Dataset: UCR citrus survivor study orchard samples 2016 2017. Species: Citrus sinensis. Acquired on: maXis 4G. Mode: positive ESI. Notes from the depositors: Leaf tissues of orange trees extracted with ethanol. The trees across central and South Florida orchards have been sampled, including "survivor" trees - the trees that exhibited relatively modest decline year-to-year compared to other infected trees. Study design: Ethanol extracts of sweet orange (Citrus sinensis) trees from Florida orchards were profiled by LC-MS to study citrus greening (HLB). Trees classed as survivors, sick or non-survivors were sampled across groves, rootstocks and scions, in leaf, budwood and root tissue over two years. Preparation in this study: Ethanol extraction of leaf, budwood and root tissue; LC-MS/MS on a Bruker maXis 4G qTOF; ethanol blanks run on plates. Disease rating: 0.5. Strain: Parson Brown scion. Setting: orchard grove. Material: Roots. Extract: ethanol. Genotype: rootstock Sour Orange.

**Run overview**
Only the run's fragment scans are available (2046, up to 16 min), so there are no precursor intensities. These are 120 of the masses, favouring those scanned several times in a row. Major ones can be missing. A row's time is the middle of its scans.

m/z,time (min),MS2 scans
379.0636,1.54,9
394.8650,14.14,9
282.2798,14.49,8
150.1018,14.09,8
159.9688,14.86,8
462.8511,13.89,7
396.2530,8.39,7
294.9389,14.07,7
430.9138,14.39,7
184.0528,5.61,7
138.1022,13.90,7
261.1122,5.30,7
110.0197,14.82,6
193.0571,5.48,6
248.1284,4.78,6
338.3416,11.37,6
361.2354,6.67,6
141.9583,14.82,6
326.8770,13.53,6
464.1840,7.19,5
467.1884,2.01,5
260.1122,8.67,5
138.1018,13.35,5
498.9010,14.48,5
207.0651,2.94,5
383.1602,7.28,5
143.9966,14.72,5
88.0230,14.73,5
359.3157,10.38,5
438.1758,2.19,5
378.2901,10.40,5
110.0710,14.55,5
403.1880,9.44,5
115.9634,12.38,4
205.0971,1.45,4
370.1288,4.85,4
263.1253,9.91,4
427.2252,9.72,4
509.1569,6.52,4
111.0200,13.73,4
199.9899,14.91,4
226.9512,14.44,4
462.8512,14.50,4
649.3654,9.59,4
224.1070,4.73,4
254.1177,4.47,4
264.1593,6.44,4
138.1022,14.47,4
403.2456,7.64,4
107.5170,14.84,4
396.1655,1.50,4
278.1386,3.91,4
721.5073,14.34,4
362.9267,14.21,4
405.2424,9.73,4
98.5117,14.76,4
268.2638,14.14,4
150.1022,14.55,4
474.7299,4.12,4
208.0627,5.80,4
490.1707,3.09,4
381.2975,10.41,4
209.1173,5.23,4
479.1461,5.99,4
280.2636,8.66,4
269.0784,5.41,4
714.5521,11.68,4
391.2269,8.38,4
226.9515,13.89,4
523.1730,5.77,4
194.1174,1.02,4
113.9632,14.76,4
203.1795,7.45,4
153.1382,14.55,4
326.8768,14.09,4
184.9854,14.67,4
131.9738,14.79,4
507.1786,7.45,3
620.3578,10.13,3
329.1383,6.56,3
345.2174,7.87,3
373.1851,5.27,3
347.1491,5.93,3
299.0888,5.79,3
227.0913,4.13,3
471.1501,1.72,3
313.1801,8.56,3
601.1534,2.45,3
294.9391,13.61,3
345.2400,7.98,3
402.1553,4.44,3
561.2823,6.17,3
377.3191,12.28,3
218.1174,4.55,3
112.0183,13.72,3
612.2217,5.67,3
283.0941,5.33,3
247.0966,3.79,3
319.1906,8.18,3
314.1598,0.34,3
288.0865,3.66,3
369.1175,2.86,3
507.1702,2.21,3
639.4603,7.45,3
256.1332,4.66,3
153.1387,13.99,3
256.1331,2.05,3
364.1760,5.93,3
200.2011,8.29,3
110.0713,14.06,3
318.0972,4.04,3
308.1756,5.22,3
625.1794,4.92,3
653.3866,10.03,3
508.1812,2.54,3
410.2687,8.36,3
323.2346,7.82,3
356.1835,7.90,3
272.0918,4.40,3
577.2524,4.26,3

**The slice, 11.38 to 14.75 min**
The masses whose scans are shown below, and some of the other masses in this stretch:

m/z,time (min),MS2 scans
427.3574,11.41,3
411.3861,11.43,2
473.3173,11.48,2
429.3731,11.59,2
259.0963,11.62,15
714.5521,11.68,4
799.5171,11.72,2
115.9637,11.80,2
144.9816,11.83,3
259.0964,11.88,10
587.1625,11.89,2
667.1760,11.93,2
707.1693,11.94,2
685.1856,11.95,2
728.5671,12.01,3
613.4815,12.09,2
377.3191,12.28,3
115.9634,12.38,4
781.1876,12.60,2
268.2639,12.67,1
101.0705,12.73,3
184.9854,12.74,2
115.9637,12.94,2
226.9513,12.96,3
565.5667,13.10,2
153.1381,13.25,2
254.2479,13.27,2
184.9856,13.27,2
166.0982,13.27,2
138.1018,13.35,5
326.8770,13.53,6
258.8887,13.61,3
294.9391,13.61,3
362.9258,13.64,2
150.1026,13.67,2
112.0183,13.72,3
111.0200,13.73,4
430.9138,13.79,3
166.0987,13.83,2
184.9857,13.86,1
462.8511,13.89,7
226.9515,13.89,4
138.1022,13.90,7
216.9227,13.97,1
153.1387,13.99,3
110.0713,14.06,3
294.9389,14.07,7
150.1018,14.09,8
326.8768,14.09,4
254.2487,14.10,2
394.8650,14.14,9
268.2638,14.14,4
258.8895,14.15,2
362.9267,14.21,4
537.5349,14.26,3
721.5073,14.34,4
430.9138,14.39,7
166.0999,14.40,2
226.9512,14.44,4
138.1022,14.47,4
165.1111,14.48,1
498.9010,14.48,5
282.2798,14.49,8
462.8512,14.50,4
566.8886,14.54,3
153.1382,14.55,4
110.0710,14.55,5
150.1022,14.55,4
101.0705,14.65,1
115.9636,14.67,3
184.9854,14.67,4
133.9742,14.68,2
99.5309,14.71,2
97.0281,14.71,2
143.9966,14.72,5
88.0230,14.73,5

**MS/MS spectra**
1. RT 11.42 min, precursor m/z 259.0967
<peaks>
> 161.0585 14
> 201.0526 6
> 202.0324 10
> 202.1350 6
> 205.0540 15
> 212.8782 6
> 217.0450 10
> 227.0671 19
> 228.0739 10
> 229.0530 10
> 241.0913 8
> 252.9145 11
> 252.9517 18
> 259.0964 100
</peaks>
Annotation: Ion formula probably C15H15O4+.

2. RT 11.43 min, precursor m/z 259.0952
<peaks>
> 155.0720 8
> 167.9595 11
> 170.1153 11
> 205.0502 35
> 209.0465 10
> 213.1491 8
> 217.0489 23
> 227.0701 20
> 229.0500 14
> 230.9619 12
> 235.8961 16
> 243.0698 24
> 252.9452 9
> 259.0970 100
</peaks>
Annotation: Ion formula probably C15H15O4+.

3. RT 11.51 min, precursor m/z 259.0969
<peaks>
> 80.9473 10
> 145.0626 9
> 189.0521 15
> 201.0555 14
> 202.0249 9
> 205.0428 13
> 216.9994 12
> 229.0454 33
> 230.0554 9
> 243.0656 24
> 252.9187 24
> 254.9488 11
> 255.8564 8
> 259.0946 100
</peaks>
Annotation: Ion formula probably C15H15O4+.

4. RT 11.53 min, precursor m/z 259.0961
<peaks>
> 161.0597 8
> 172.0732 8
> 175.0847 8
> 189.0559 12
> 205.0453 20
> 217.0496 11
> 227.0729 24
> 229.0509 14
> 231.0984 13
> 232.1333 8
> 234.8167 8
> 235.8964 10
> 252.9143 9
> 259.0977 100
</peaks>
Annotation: Ion formula probably C15H15O4+.

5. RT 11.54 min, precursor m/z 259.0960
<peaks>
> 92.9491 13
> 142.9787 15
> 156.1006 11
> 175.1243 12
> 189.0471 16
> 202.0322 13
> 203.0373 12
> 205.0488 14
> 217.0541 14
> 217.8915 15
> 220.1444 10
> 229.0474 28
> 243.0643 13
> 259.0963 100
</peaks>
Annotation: Ion formula probably C15H15O4+.

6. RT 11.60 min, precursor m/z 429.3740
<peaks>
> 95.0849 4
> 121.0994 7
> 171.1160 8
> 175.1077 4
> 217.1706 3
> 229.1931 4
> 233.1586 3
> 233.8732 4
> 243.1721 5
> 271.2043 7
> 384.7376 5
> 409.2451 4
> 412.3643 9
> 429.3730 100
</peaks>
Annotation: Ion formula probably C29H49O2+. A better scan would help confirm this.

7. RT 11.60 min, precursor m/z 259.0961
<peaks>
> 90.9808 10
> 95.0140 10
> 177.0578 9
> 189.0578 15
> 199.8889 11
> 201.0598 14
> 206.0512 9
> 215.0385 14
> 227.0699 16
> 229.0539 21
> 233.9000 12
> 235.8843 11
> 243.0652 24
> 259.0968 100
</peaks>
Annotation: Composition C15H15O4+; not identified further.

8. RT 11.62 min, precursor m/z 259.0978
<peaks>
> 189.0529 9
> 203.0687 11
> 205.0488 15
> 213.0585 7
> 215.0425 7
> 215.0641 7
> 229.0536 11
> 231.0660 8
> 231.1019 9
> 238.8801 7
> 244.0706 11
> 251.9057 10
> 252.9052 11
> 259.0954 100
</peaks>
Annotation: [M+H]+ of C15H14O4; best candidate, uncertain: Ptaeroxylin, CC1=CCc2c(cc3oc(C)cc(=O)c3c2O)OC1.

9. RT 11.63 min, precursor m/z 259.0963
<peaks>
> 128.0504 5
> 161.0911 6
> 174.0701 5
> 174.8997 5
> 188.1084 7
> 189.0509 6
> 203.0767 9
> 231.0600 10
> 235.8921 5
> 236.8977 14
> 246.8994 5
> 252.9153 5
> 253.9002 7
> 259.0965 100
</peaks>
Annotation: Ion formula probably C15H15O4+.

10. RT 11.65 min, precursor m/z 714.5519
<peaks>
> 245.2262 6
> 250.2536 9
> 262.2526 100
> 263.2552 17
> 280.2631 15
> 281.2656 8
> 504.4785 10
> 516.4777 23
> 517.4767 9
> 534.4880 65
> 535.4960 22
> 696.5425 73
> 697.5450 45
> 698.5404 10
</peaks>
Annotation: A weak lead: HexCer 34:2;O3, C40H75NO9, [M+H]+.
Peak assignments: 696.5425: C40H74NO8+; 534.4880: C34H64NO3+; 517.4767: C38H61+; 516.4777: C34H62NO2+; 504.4785: C33H62NO2+; 280.2631: C18H34NO+; 262.2526: C18H32N+; 250.2536: C17H32N+; 245.2262: C18H29+

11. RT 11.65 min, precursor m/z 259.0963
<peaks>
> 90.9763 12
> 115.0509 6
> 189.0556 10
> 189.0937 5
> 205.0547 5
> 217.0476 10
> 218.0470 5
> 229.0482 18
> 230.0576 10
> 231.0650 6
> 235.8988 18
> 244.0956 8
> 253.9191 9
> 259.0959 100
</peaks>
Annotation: Composition C15H15O4+; not identified further.

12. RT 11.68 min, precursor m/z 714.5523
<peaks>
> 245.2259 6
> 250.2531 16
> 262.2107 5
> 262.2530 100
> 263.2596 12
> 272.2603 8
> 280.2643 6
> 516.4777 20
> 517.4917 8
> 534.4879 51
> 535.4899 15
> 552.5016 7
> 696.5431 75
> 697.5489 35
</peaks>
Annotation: A weak lead: HexCer 34:2;O3, C40H75NO9, [M+H]+.
Peak assignments: 696.5431: C40H74NO8+; 552.5016: C34H66NO4+; 534.4879: C34H64NO3+; 516.4777: C34H62NO2+; 280.2643: C18H34NO+; 272.2603: C16H34NO2+; 262.2530: C18H32N+; 250.2531: C17H32N+; 245.2259: C18H29+

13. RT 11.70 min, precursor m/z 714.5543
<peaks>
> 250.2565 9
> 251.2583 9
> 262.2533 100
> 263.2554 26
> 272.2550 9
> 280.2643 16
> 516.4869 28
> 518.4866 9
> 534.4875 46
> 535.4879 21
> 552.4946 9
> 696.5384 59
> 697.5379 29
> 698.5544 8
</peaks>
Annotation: A weak lead: HexCer 34:2;O3, C40H75NO9, [M+H]+.
Peak assignments: 696.5384: C40H74NO8+; 552.4946: C34H66NO4+; 535.4879: C38H63O+; 534.4875: C34H64NO3+; 280.2643: C18H34NO+; 262.2533: C18H32N+

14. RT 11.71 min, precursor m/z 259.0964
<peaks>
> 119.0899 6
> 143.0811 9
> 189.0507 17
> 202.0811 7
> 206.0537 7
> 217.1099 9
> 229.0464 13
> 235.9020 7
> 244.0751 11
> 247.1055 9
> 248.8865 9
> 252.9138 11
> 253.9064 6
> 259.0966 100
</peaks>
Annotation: Ion C15H15O4+, likely [M+H]+ of C15H14O4; structure open.

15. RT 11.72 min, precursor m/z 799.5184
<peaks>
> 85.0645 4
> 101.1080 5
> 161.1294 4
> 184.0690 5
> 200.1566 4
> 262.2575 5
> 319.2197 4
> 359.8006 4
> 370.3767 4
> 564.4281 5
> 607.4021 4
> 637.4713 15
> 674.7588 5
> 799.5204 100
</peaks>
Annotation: By mass alone: 101.1080 C5H13N2+.

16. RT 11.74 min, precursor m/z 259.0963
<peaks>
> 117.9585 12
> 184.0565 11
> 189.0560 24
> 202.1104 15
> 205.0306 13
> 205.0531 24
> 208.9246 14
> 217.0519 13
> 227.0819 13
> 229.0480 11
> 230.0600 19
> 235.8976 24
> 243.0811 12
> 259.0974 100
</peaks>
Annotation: Ion C15H15O4+, likely [M+H]+ of C15H14O4; structure open. Much of the strong signal is not assigned to this ion.

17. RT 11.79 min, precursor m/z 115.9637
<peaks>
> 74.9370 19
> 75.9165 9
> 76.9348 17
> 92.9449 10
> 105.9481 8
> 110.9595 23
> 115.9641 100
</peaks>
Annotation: Reads as inorganic or metal-containing ion. A better scan would help confirm this.

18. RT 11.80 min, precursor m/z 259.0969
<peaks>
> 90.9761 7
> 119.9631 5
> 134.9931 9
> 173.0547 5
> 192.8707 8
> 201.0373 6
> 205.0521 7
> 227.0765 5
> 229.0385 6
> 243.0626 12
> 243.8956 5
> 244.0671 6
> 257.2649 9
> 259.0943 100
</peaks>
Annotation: Composition C15H15O4+; not identified further. A better scan would help confirm this.

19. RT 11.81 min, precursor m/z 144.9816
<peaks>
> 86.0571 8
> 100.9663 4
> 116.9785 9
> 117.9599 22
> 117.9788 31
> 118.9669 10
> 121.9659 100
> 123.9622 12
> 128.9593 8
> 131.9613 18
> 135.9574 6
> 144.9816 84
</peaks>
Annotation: Reads as inorganic or metal-containing ion.

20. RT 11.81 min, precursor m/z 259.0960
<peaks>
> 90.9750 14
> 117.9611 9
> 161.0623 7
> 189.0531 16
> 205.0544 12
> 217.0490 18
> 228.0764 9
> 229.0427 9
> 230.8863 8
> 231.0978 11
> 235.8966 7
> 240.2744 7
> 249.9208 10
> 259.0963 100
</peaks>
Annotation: Ion formula probably C15H15O4+.

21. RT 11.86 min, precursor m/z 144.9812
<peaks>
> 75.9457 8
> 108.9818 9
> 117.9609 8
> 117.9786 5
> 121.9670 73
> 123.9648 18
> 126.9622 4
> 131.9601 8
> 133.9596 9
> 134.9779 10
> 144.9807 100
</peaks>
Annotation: Reads as inorganic or metal-containing ion.

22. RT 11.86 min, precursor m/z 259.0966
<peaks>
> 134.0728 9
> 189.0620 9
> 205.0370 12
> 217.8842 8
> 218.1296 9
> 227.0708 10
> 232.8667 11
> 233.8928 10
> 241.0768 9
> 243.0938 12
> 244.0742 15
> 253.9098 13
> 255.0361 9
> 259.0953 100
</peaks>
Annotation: Ion formula probably C15H15O4+.

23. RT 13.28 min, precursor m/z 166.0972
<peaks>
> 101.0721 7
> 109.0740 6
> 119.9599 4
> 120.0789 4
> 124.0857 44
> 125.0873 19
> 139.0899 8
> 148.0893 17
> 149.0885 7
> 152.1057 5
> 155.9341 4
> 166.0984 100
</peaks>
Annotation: Composition C8H12N3O+; not identified further. A better scan would help confirm this.

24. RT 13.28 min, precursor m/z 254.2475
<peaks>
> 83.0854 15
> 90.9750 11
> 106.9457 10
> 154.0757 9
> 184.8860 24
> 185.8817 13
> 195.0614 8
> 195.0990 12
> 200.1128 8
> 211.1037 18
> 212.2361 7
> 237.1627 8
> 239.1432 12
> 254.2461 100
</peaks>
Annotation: Ion formula probably C16H32NO+. A better scan would help confirm this.

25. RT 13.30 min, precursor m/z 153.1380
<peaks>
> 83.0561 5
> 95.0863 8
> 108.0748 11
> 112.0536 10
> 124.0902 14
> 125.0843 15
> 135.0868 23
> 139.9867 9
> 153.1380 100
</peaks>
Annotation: Ion formula probably C9H17N2+. A better scan would help confirm this.

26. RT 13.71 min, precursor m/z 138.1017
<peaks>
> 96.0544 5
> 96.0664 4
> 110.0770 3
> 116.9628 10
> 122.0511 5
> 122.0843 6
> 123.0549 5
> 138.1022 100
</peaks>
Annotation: Ion formula probably C7H12N3+.

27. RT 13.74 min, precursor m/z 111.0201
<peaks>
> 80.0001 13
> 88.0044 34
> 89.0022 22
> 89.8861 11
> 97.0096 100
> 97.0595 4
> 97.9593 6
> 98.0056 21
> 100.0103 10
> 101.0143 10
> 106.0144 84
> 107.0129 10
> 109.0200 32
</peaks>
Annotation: Ion formula probably C2H8O3P+. A better scan would help confirm this. Much of the strong signal is not assigned to this ion.

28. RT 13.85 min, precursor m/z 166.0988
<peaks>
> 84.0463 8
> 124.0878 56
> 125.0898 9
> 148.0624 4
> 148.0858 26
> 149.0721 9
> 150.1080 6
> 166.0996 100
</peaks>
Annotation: Losses from the precursor: NH3 to 149.0721, C2H2O to 124.0878. Tentative formulas, best first: C8H12N3O+ 0.71. If right, neutral C8H11N3O, [M+H]+. Under C8H12N3O+: assigned product ions: 149.0721 C8H9N2O+, 148.0858 C8H10N3+.

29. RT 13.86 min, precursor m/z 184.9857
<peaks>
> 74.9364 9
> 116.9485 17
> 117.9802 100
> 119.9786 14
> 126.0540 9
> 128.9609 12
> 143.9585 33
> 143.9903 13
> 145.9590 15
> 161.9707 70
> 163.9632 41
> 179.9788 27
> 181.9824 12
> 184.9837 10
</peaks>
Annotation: Reads as inorganic or metal-containing ion.

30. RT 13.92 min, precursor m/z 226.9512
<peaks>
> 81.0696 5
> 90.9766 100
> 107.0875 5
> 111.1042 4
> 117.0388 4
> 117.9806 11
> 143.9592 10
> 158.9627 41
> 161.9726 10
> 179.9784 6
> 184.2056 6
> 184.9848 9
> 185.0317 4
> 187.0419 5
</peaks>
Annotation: Reads as salt cluster ion.

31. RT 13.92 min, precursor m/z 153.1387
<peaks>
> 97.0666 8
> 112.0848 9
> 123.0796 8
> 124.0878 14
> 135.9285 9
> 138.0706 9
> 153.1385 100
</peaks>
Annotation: Ion formula probably C9H17N2+. A better scan would help confirm this.

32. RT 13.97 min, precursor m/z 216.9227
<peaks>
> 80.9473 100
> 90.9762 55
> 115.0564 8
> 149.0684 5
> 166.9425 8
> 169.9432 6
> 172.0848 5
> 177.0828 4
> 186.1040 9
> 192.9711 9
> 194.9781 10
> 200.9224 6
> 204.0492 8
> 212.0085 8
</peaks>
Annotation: Reads as inorganic or metal-containing ion.

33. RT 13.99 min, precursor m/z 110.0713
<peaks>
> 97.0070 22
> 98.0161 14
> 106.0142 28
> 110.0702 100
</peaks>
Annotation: Ion formula probably C5H8N3+. A better scan would help confirm this.

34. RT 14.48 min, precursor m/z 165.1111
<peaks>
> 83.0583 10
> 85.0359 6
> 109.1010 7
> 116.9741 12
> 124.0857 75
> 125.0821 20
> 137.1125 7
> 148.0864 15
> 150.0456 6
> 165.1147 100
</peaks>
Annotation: Composition C8H13N4+; not identified further.
Peak assignments: 165.1147: C8H13N4+ (precursor); 148.0864: C8H10N3+; 125.0821: C5H9N4+; 124.0857: C6H10N3+

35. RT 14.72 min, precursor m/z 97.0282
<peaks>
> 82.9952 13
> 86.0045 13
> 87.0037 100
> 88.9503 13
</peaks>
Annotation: Ion formula probably C5H5O2+. A better scan would help confirm this. Much of the strong signal is not assigned to this ion.

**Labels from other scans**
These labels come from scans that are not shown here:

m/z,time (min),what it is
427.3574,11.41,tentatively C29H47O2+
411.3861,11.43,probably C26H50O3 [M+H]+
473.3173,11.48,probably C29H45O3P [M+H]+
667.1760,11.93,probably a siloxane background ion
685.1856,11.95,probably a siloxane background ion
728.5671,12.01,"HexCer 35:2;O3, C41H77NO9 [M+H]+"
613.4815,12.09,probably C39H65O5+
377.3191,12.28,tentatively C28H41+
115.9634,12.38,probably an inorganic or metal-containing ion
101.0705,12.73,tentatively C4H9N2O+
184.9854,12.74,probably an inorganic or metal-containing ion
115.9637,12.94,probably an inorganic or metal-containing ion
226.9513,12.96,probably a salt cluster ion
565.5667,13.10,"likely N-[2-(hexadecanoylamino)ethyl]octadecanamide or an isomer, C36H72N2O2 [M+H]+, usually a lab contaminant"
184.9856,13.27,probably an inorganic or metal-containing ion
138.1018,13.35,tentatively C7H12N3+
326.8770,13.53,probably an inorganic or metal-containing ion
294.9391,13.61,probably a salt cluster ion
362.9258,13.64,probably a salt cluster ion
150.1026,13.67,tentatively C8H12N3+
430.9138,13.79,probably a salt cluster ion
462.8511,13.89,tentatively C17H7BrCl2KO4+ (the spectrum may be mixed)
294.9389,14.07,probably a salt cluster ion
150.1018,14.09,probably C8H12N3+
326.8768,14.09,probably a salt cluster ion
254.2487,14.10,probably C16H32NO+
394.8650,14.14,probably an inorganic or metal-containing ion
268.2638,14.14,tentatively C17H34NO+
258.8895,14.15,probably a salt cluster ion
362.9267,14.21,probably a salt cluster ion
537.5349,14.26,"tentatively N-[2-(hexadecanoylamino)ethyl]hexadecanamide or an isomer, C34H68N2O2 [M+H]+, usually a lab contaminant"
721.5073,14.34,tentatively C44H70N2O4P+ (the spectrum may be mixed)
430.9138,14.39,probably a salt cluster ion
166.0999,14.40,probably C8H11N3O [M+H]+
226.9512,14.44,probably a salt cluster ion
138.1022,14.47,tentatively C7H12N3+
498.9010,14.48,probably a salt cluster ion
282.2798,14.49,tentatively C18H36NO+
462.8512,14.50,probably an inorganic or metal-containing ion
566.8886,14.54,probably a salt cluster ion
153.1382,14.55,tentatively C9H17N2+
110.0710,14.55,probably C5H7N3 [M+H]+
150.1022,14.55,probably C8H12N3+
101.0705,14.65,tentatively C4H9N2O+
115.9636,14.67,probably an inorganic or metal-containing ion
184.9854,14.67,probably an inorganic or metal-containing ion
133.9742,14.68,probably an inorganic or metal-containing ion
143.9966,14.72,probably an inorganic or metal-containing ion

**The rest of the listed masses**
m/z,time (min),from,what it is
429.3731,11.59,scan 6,tentatively C29H49O2+
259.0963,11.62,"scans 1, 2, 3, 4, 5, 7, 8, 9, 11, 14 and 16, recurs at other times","tentatively Ptaeroxylin, C15H14O4 [M+H]+ (perhaps background, or a peak's tail)"
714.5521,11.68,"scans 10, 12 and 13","tentatively HexCer 34:2;O3, C40H75NO9 [M+H]+"
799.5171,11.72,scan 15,unknown
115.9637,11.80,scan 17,probably an inorganic or metal-containing ion
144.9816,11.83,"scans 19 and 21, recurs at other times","probably an inorganic or metal-containing ion (perhaps background, or a peak's tail)"
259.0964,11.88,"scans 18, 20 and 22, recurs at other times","probably C15H15O4+ (perhaps background, or a peak's tail)"
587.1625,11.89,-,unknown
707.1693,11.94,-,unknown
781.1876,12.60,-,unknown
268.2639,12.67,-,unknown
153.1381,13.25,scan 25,tentatively C9H17N2+
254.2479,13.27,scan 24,tentatively C16H32NO+
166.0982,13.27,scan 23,probably C8H12N3O+
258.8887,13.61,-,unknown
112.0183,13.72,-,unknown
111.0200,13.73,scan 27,tentatively C2H8O3P+ (the spectrum may be mixed)
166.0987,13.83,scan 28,unknown
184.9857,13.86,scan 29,probably an inorganic or metal-containing ion
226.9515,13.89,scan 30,probably a salt cluster ion
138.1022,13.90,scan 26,tentatively C7H12N3+
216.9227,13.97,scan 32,probably an inorganic or metal-containing ion
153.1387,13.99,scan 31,tentatively C9H17N2+
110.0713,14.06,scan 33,tentatively C5H8N3+
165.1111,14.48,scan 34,C8H13N4+
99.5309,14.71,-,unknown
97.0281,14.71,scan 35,tentatively C5H5O2+ (the spectrum may be mixed)
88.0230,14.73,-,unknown